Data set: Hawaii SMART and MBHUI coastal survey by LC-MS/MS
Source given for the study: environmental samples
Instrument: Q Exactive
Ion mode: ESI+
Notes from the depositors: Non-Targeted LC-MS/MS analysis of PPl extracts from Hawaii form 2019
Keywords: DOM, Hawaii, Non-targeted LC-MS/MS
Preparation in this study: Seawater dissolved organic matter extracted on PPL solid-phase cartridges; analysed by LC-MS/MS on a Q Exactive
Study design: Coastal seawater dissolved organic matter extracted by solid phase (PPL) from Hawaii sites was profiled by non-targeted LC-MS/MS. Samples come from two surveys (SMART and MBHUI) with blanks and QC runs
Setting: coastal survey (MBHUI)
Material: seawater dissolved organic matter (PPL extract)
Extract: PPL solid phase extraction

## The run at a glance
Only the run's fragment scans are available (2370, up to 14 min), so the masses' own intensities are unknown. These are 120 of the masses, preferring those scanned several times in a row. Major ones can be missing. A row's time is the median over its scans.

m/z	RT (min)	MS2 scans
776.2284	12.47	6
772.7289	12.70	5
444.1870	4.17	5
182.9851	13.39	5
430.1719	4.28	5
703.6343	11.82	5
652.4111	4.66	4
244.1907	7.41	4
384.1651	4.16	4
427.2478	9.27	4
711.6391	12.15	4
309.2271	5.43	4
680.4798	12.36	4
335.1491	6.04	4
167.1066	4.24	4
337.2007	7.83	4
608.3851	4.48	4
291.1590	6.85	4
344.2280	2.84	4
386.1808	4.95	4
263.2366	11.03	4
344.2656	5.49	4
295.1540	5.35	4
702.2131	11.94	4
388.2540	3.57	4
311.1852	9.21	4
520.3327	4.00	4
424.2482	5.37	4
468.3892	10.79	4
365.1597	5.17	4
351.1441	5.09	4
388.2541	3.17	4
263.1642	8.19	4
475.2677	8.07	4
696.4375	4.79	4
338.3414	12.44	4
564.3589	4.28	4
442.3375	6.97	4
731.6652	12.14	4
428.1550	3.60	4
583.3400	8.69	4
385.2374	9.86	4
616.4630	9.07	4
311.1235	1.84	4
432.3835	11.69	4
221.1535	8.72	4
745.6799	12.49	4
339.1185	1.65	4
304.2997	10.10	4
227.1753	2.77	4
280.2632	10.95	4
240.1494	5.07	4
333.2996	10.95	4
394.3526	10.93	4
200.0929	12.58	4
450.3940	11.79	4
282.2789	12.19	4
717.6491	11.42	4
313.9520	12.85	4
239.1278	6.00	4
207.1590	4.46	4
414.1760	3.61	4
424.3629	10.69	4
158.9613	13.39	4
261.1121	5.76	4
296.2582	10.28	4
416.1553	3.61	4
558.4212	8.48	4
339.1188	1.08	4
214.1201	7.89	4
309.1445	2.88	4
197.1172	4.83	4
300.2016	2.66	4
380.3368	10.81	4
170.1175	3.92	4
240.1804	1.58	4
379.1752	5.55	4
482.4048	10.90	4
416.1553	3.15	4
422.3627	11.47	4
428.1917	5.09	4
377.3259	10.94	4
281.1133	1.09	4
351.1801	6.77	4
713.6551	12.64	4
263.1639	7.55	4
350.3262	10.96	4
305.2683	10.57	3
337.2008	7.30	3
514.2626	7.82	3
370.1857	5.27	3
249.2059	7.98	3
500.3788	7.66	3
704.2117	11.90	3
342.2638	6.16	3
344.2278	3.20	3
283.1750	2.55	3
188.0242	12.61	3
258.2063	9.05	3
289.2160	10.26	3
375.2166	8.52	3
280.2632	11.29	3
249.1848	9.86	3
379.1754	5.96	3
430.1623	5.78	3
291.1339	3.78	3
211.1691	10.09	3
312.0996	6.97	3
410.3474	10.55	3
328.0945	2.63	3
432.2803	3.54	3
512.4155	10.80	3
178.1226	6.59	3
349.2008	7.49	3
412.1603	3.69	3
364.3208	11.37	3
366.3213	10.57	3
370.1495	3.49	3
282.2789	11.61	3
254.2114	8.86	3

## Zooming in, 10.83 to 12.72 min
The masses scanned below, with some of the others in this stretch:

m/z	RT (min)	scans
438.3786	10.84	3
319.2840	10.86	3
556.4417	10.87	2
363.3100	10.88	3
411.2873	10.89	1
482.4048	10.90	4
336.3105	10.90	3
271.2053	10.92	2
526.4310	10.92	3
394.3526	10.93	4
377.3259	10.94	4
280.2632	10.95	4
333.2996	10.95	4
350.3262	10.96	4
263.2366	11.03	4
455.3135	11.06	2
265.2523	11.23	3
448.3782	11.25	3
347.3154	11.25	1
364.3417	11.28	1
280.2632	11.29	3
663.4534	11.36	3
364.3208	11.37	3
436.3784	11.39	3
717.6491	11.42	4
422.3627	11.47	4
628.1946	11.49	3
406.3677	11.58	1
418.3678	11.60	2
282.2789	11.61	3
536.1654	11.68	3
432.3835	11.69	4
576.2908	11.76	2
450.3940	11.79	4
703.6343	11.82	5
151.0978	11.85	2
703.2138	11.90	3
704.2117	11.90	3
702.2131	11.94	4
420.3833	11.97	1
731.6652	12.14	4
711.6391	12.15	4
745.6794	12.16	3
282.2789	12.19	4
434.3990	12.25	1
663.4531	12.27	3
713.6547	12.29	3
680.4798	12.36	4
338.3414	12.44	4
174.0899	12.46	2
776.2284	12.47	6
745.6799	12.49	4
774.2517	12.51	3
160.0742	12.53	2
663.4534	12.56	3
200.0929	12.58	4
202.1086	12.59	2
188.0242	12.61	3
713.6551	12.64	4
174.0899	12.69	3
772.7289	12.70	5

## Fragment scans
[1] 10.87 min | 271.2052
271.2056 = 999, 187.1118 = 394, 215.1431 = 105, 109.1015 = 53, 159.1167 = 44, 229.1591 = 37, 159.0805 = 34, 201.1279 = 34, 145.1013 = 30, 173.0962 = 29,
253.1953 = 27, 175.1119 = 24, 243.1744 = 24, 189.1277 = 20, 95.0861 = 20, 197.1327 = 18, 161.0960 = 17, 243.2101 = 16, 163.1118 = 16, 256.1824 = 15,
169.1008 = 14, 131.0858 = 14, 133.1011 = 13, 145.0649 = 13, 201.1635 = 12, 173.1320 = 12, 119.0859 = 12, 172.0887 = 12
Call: The ion is C19H27O+.
Fragment ions:
  95.0861 = C7H11+
  109.1015 = C8H13+
  159.0805 = C11H11O+
  159.1167 = C12H15+
  161.0960 = C11H13O+
  163.1118 = C11H15O+
  173.0962 = C12H13O+ (C7H14 lost)
  175.1119 = C12H15O+ (C7H12 lost)
  187.1118 = C13H15O+ (C6H12 lost)
  189.1277 = C13H17O+ (C6H10 lost)
  197.1327 = C15H17+ (C4H10O lost)
  201.1279 = C14H17O+ (C5H10 lost)
  215.1431 = C15H19O+ (C4H8 lost)
  229.1591 = C16H21O+ (C3H6 lost)
  243.1744 = C17H23O+ (C2H4 lost)
  253.1953 = C19H25+ (H2O lost)
  271.2056 = precursor

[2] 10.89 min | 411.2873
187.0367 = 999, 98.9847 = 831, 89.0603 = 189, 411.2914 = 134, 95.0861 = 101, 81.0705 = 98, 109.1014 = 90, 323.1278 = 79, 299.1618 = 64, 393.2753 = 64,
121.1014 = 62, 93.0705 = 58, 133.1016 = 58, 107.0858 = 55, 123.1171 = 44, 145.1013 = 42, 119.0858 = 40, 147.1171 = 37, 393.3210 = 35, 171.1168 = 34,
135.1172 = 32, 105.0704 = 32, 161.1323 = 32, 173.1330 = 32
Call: C20H44O6P+; most likely C20H43O6P as [M+H]+. No structure assigned. Class: Organic phosphoric acids and derivatives.
Structure candidates for C20H43O6P [M+H]+, most likely first:
  bis(2-ethylhexyl) 2-(2-hydroxyethoxy)ethyl phosphate, CCCCC(CC)COP(=O)(OCCOCCO)OCC(CC)CCCC 30%
  CCCCCCCCOP(=O)(OCCCCCCCC)OCCOCCO (in silico) 4%
  bis[2-(2-ethylhexoxy)ethyl] hydrogen phosphate, CCCCC(CC)COCCOP(=O)(O)OCCOCC(CC)CCCC 4%
  something else 62%
Fragment ions:
  81.0705 = C6H9+
  89.0603 = C4H9O2+
  93.0705 = C7H9+
  95.0861 = C7H11+
  98.9847 = H4O4P+
  107.0858 = C8H11+
  109.1014 = C8H13+
  119.0858 = C9H11+
  123.1171 = C9H15+
  187.0367 = C4H12O6P+
  299.1618 = C12H28O6P+
  411.2914 = precursor

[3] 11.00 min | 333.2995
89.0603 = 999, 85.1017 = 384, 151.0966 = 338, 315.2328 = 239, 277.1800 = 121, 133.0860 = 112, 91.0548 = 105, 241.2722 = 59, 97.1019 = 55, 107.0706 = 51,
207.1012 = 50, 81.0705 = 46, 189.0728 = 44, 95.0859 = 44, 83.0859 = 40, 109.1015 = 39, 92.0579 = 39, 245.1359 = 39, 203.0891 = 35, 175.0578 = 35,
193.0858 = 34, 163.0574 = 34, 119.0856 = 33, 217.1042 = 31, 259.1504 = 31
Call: C19H41O4+; most likely C19H40O4 as [M+H]+. No structure assigned. Class: Organooxygen compounds.
Structure candidates for C19H40O4 [M+H]+, most likely first:
  2-[2-(2-tridecoxyethoxy)ethoxy]ethanol, CCCCCCCCCCCCCOCCOCCOCCO 41%
  something else 59%
Fragment ions:
  81.0705 = C6H9+
  83.0859 = C6H11+
  85.1017 = C6H13+
  91.0548 = C7H7+
  95.0859 = C7H11+
  97.1019 = C7H13+
  107.0706 = C4H11O3+
  151.0966 = C6H15O4+

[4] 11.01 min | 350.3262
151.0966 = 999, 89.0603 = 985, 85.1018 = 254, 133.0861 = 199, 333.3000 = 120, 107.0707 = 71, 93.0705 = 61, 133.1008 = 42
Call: Elutes with scan 3, and the two masses fit one molecule, C19H40O4, as [M+H]+ there and [M+NH4]+ here. Tentatively 2-[2-(2-tridecoxyethoxy)ethoxy]ethanol, CCCCCCCCCCCCCOCCOCCOCCO or a related isomer (C19H40O4, [M+NH4]+). Class: Organooxygen compounds.
Fragment ions:
  85.1018 = C6H13+
  93.0705 = C7H9+
  107.0707 = C4H11O3+
  151.0966 = C6H15O4+
  333.3000 = C19H41O4+ (NH3 lost)

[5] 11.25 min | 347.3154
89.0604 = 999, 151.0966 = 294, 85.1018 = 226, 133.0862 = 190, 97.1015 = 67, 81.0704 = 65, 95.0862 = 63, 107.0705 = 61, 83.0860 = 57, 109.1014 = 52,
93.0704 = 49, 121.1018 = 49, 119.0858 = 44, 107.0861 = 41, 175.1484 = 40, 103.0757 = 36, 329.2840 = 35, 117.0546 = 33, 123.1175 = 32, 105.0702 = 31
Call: Likely 2-[2-(2-tetradecoxyethoxy)ethoxy]ethanol, CCCCCCCCCCCCCCOCCOCCOCCO or a close isomer (C20H42O4, [M+H]+). Class: Organooxygen compounds.
Fragment ions:
  81.0704 = C6H9+
  83.0860 = C6H11+
  85.1018 = C6H13+
  93.0704 = C7H9+
  95.0862 = C7H11+
  97.1015 = C7H13+
  107.0705 = C4H11O3+
  107.0861 = C8H11+
  109.1014 = C8H13+
  119.0858 = C9H11+
  151.0966 = C6H15O4+

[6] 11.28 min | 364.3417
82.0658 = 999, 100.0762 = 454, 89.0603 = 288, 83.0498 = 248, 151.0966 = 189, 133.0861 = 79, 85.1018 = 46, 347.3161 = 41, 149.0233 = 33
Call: Appears at about the same time as scan 5, and together they fit one molecule, C20H42O4, as [M+H]+ there and [M+NH4]+ here. That would make the ion C20H46NO4+.
Fragment ions:
  83.0498 = C5H7O+
  85.1018 = C6H13+
  151.0966 = C6H15O4+
  347.3161 = C20H43O4+ (NH3 lost)

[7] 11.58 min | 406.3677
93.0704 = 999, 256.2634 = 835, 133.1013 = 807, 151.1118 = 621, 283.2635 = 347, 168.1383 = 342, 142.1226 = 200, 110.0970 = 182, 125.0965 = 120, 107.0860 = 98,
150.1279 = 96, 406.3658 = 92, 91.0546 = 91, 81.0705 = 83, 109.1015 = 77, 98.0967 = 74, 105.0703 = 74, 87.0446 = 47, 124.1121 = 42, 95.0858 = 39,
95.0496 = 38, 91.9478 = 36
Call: The ion is C26H48NO2+.
Fragment ions:
  81.0705 = C6H9+
  87.0446 = C4H7O2+
  91.0546 = C7H7+
  93.0704 = C7H9+
  98.0967 = C6H12N+
  105.0703 = C8H9+
  107.0860 = C8H11+
  109.1015 = C8H13+
  110.0970 = C7H12N+
  124.1121 = C8H14N+
  125.0965 = C8H13O+
  142.1226 = C8H16NO+
  150.1279 = C10H16N+
  151.1118 = C10H15O+
  168.1383 = C10H18NO+
  256.2634 = C16H34NO+
  283.2635 = C18H35O2+
  406.3658 = precursor

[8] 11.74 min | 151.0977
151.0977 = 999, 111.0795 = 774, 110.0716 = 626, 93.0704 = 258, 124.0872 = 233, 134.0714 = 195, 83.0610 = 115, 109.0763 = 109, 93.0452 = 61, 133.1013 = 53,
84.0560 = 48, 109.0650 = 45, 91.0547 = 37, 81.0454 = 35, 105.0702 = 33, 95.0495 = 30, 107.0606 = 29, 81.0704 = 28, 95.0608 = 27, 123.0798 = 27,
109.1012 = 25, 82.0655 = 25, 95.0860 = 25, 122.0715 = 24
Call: The ion is C7H11N4+.
Fragment ions:
  81.0454 = C4H5N2+ (C3H6N2 lost)
  83.0610 = C4H7N2+ (C3H4N2 lost)
  84.0560 = C3H6N3+ (C4H5N lost)
  93.0452 = C5H5N2+ (C2H6N2 lost)
  109.0763 = C6H9N2+ (CH2N2 lost)
  110.0716 = C5H8N3+ (C2H3N lost)
  124.0872 = C6H10N3+ (HCN lost)
  134.0714 = C7H8N3+ (NH3 lost)
  151.0977 = precursor

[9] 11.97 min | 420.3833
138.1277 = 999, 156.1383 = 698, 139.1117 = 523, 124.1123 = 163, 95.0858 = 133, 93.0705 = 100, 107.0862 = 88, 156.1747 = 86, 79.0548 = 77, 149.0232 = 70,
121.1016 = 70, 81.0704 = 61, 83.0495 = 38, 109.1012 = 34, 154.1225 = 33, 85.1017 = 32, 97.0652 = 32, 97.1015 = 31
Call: The ion is C27H50NO2+.
Fragment ions:
  79.0548 = C6H7+
  81.0704 = C6H9+
  93.0705 = C7H9+
  95.0858 = C7H11+
  107.0862 = C8H11+
  124.1123 = C8H14N+
  138.1277 = C9H16N+
  139.1117 = C9H15O+
  156.1383 = C9H18NO+
  156.1747 = C10H22N+

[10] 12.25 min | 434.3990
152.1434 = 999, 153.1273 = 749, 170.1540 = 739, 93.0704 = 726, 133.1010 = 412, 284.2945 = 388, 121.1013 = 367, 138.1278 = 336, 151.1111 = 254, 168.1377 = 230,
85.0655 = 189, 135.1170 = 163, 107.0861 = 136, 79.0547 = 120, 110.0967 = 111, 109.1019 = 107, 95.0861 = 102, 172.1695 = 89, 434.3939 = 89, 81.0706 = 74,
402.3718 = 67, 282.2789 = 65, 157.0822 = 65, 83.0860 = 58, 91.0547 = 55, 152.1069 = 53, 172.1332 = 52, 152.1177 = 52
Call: Tentative composition C28H52NO2+.
Fragment ions:
  79.0547 = C6H7+
  81.0706 = C6H9+
  83.0860 = C6H11+
  85.0655 = C5H9O+
  91.0547 = C7H7+
  93.0704 = C7H9+
  95.0861 = C7H11+
  107.0861 = C8H11+
  109.1019 = C8H13+
  110.0967 = C7H12N+
  135.1170 = C10H15+
  138.1278 = C9H16N+
  151.1111 = C10H15O+
  152.1069 = C9H14NO+
  152.1434 = C10H18N+
  153.1273 = C10H17O+
  168.1377 = C10H18NO+
  170.1540 = C10H20NO+
  172.1332 = C9H18NO2+
  172.1695 = C10H22NO+
  282.2789 = C18H36NO+
  284.2945 = C18H38NO+

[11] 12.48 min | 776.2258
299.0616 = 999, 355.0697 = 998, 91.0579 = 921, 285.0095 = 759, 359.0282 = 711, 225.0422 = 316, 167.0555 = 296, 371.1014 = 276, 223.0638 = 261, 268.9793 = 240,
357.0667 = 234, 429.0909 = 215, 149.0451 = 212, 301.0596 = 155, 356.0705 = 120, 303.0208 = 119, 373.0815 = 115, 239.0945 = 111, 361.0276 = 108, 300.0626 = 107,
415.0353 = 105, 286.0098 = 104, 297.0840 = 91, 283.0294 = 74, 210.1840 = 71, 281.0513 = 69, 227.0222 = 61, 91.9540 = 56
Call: Likely siloxane background ion.

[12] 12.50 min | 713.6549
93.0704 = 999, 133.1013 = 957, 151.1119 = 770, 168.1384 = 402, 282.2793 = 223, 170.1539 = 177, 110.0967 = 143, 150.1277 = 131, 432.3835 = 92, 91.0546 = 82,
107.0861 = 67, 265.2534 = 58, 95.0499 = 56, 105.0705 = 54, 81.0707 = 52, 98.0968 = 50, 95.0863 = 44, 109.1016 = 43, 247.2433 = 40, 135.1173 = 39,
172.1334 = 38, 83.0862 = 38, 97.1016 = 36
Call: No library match. Ranked ion formulas (unconfirmed): C46H85N2O3+ 0.66. Top candidate: [M+H]+ of C46H84N2O3. Under C46H85N2O3+: fragments: 432.3835 C28H50NO2+, 282.2793 C18H36NO+, 265.2534 C18H33O+, 247.2433 C18H31+, 170.1539 C10H20NO+, 168.1384 C10H18NO+, 151.1119 C10H15O+, 150.1277 C10H16N+, 110.0967 C7H12N+, 109.1016 C8H13+, 107.0861 C8H11+, 105.0705 C8H9+, 98.0968 C6H12N+, 95.0863 C7H11+, 95.0499 C6H7O+, 93.0704 C7H9+, 91.0546 C7H7+, 81.0707 C6H9+.

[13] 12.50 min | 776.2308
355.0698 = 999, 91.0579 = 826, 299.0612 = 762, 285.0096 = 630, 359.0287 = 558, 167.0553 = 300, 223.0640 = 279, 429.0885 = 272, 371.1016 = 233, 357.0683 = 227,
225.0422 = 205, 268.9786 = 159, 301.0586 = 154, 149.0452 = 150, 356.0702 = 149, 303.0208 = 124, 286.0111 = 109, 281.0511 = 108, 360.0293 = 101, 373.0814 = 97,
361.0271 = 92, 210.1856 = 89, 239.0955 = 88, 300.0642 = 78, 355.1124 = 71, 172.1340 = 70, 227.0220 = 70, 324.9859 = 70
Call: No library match. Formula: undetermined. Small ions: 172.1340 C9H18NO2+, 149.0452 C5H9O5+.

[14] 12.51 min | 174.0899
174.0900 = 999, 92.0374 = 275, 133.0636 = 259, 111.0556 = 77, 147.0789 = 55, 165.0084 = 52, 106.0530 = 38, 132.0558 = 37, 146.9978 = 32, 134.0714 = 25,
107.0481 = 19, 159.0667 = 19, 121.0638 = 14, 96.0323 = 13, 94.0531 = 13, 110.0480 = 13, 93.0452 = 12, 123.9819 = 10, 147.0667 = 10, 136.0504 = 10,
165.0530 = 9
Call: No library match. Formula: undetermined. Neutral losses: HCN to 147.0789. Small ions: 159.0667 C8H7N4+, 134.0714 C7H8N3+, 132.0558 C7H6N3+.

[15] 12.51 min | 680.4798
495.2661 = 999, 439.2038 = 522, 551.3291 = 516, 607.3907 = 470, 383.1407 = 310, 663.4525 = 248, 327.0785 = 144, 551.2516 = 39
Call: Likely Tris(2,4-di-tert-butylphenyl)phosphate, CC(C)(C)c1ccc(OP(=O)(Oc2ccc(C(C)(C)C)cc2C(C)(C)C)Oc2ccc(C(C)(C)C)cc2C(C)(C)C)c(C(C)(C)C)c1 (C42H63O4P, [M+NH4]+). Class: Organic phosphoric acids and derivatives.
Structure candidates for C42H63O4P [M+NH4]+, most likely first:
  Tris(2,4-di-tert-butylphenyl)phosphate, CC(C)(C)c1ccc(OP(=O)(Oc2ccc(C(C)(C)C)cc2C(C)(C)C)Oc2ccc(C(C)(C)C)cc2C(C)(C)C)c(C(C)(C)C)c1 84%
  something else 16%
Fragment ions:
  327.0785 = C18H16O4P+
  383.1407 = C22H24O4P+
  439.2038 = C26H32O4P+
  495.2661 = C30H40O4P+
  551.3291 = C34H48O4P+
  607.3907 = C38H56O4P+ (C4H11N lost)

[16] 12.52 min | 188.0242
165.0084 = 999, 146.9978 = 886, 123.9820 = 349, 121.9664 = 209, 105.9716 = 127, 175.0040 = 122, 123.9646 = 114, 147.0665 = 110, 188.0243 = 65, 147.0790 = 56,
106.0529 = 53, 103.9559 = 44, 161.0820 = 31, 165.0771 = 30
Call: Likely iron adduct ion: FeC5H12N2O2+. A better scan would help confirm this.

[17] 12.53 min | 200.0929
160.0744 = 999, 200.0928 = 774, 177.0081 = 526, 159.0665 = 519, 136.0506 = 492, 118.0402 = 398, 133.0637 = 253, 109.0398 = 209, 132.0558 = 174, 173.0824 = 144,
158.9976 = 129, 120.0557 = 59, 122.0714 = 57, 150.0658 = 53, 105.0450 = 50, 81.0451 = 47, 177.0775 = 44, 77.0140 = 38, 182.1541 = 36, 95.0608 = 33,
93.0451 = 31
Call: The ion is C10H10N5+. A better scan would help confirm this.
Fragment ions:
  81.0451 = C4H5N2+
  105.0450 = C6H5N2+ (C4H5N3 lost)
  118.0402 = C6H4N3+ (C4H6N2 lost)
  120.0557 = C6H6N3+ (C4H4N2 lost)
  122.0714 = C6H8N3+ (C4H2N2 lost)
  132.0558 = C7H6N3+ (C3H4N2 lost)
  133.0637 = C7H7N3+•
  159.0665 = C8H7N4+ (C2H3N lost)
  160.0744 = C8H8N4+•
  173.0824 = C9H9N4+ (HCN lost)
  200.0928 = precursor

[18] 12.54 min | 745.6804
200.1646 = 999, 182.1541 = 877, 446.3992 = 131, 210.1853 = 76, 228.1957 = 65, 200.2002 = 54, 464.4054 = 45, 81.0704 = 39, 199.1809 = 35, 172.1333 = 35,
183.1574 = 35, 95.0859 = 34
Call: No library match. Ranked ion formulas (unconfirmed): C47H89N2O4+ 0.27.

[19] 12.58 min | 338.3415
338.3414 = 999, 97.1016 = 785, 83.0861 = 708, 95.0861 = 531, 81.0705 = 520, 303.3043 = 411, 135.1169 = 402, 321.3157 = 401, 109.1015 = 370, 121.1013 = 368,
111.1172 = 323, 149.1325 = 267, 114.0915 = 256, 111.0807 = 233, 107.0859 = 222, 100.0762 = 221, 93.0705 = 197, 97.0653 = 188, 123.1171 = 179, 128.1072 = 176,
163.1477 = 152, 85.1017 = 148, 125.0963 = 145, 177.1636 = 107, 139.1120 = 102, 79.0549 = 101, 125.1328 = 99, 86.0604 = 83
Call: C22H44NO+; most likely C22H43NO as [M+H]+. No structure assigned. Class: Fatty Acyls.
Fragment ions:
  79.0549 = C6H7+
  81.0705 = C6H9+
  83.0861 = C6H11+
  85.1017 = C6H13+
  86.0604 = C4H8NO+
  93.0705 = C7H9+
  95.0861 = C7H11+
  97.0653 = C6H9O+
  97.1016 = C7H13+
  100.0762 = C5H10NO+
  107.0859 = C8H11+
  109.1015 = C8H13+
  111.0807 = C7H11O+
  111.1172 = C8H15+
  114.0915 = C6H12NO+
  123.1171 = C9H15+
  125.0963 = C8H13O+
  125.1328 = C9H17+
  128.1072 = C7H14NO+
  135.1169 = C10H15+
  139.1120 = C9H15O+
  149.1325 = C11H17+
  163.1477 = C12H19+
  177.1636 = C13H21+
  303.3043 = C22H39+ (H2O + NH3 lost)
  321.3157 = C22H41O+ (NH3 lost)
  338.3414 = precursor

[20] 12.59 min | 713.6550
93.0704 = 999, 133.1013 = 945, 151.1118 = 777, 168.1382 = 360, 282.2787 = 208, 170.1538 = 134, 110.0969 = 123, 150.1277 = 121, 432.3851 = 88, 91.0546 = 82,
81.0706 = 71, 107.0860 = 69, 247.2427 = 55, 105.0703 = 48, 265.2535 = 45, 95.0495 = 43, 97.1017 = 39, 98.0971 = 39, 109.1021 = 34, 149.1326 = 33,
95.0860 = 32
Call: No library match. Ranked ion formulas (unconfirmed): C46H85N2O3+ 0.61. Top candidate: [M+H]+ of C46H84N2O3. Under C46H85N2O3+: fragments: 432.3851 C28H50NO2+, 265.2535 C18H33O+, 247.2427 C18H31+, 170.1538 C10H20NO+, 168.1382 C10H18NO+, 151.1118 C10H15O+, 150.1277 C10H16N+, 110.0969 C7H12N+, 107.0860 C8H11+, 105.0703 C8H9+, 95.0495 C6H7O+, 93.0704 C7H9+, 91.0546 C7H7+, 81.0706 C6H9+.

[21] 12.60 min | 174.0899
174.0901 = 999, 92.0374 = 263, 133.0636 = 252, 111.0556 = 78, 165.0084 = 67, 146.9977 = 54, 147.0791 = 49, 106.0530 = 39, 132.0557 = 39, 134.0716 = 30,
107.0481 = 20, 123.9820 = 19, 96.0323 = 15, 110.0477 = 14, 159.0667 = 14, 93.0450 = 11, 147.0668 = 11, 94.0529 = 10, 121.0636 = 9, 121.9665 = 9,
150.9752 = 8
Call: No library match. Formula: undetermined. Neutral losses: HCN to 147.0791. Small ions: 159.0667 C8H7N4+, 134.0716 C7H8N3+, 132.0557 C7H6N3+.

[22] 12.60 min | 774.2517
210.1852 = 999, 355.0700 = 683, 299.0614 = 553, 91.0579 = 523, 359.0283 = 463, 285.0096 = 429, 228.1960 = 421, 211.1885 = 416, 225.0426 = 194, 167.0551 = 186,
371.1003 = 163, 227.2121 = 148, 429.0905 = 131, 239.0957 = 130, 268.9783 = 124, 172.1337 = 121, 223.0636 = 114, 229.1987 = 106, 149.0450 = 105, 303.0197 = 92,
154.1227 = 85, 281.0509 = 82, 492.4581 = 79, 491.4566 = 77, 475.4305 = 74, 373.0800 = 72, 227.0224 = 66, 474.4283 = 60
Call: Likely siloxane background ion.

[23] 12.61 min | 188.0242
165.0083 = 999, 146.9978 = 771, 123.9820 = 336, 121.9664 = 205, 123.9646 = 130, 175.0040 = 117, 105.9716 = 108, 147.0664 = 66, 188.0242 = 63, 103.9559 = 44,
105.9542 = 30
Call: Likely iron adduct ion: FeC5H12N2O2+.

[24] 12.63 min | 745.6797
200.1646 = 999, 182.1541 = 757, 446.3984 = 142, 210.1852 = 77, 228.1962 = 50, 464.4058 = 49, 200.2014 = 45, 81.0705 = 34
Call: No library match. Ranked ion formulas (unconfirmed): C47H89N2O4+ 0.14.

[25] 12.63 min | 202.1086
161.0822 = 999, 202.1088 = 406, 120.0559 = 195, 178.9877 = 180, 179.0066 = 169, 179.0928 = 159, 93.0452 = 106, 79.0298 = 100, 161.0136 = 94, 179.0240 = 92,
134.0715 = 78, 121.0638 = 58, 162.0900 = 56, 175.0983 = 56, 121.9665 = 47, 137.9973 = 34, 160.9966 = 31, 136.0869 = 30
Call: Tentative composition C10H12N5+.
Fragment ions:
  79.0298 = C4H3N2+
  93.0452 = C5H5N2+
  120.0559 = C6H6N3+ (C4H6N2 lost)
  134.0715 = C7H8N3+ (C3H4N2 lost)
  161.0822 = C8H9N4+ (C2H3N lost)
  175.0983 = C9H11N4+ (HCN lost)
  202.1088 = precursor

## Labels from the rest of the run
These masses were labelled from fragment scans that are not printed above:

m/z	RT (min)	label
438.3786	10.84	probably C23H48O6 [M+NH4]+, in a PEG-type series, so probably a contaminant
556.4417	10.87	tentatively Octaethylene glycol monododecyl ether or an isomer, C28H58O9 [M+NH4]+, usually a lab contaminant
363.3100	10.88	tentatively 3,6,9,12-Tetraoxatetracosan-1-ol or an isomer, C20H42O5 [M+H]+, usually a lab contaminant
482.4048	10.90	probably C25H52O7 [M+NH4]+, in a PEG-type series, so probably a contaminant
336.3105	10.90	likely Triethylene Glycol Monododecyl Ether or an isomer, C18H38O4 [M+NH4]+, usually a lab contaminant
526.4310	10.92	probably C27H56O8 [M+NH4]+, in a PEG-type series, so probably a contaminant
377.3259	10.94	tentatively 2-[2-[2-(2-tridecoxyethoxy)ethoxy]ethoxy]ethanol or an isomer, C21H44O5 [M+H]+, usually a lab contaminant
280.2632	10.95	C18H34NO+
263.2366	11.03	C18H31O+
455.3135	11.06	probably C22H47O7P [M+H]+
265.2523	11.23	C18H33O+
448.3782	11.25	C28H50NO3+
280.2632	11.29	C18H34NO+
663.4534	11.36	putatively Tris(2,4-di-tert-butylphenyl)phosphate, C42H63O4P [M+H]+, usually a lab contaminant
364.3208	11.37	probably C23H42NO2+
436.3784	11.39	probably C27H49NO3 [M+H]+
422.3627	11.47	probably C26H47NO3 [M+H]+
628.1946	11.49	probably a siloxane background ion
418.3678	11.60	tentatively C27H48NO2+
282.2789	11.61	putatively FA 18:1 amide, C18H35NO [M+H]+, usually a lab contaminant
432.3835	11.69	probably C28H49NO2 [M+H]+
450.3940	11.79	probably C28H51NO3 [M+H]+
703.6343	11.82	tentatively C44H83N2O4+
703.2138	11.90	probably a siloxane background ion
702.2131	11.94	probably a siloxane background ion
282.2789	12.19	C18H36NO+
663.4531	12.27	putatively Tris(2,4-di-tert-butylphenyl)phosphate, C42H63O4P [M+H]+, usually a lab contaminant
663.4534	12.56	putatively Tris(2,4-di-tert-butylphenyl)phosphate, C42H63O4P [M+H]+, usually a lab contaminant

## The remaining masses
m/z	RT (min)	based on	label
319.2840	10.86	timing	probably [M+H]+ of the molecule that gives 336.3105 (likely Triethylene Glycol Monododecyl Ether or an isomer), usually a lab contaminant
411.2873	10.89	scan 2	probably C20H43O6P [M+H]+
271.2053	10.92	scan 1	C19H27O+
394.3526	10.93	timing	probably [M+NH4]+ of the molecule that gives 377.3259 (C21H44O5), usually a lab contaminant
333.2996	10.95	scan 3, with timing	probably [M+H]+ of the molecule that gives 350.3262 (tentatively 2-[2-(2-tridecoxyethoxy)ethoxy]ethanol or an isomer), usually a lab contaminant
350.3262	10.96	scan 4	tentatively 2-[2-(2-tridecoxyethoxy)ethoxy]ethanol or an isomer, C19H40O4 [M+NH4]+, usually a lab contaminant
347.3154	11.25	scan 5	likely 2-[2-(2-tetradecoxyethoxy)ethoxy]ethanol or an isomer, C20H42O4 [M+H]+, usually a lab contaminant
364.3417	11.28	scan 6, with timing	probably [M+NH4]+ of the molecule that gives 347.3154 (likely 2-[2-(2-tetradecoxyethoxy)ethoxy]ethanol or an isomer), usually a lab contaminant
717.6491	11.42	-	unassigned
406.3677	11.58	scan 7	C26H48NO2+
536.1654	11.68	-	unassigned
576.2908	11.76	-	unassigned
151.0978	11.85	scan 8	C7H11N4+
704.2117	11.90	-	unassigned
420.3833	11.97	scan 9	C27H50NO2+
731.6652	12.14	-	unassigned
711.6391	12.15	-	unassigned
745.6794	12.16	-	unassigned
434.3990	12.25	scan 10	tentatively C28H52NO2+
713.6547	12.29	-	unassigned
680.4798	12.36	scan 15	likely Tris(2,4-di-tert-butylphenyl)phosphate, C42H63O4P [M+NH4]+, usually a lab contaminant
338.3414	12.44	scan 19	probably C22H43NO [M+H]+
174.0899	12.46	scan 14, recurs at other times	unassigned (perhaps background, or a peak's tail)
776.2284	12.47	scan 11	probably a siloxane background ion
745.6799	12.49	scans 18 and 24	unassigned
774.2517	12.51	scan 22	probably a siloxane background ion
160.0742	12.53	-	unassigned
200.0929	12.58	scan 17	probably C10H10N5+
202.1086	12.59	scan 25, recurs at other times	tentatively C10H12N5+ (perhaps background, or a peak's tail)
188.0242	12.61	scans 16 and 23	probably an iron adduct ion
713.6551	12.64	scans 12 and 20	unassigned
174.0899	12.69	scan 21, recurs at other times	unassigned (perhaps background, or a peak's tail)
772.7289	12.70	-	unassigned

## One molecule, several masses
- At 10.90 min, 2 masses probably come from one molecule, likely Triethylene Glycol Monododecyl Ether or an isomer (C18H38O4), usually a lab contaminant: 336.3105 [M+NH4]+ and 319.2840 [M+H]+.
- At 10.94 min, 2 masses probably come from one molecule, tentatively 2-[2-[2-(2-tridecoxyethoxy)ethoxy]ethoxy]ethanol or an isomer (C21H44O5), usually a lab contaminant: 377.3259 [M+H]+ and 394.3526 [M+NH4]+.
- At 10.96 min, 2 masses probably come from one molecule, tentatively 2-[2-(2-tridecoxyethoxy)ethoxy]ethanol or an isomer (C19H40O4), usually a lab contaminant: 350.3262 [M+NH4]+ and 333.2996 [M+H]+.
- At 11.25 min, 2 masses probably come from one molecule, likely 2-[2-(2-tetradecoxyethoxy)ethoxy]ethanol or an isomer (C20H42O4), usually a lab contaminant: 347.3154 [M+H]+ and 364.3417 [M+NH4]+.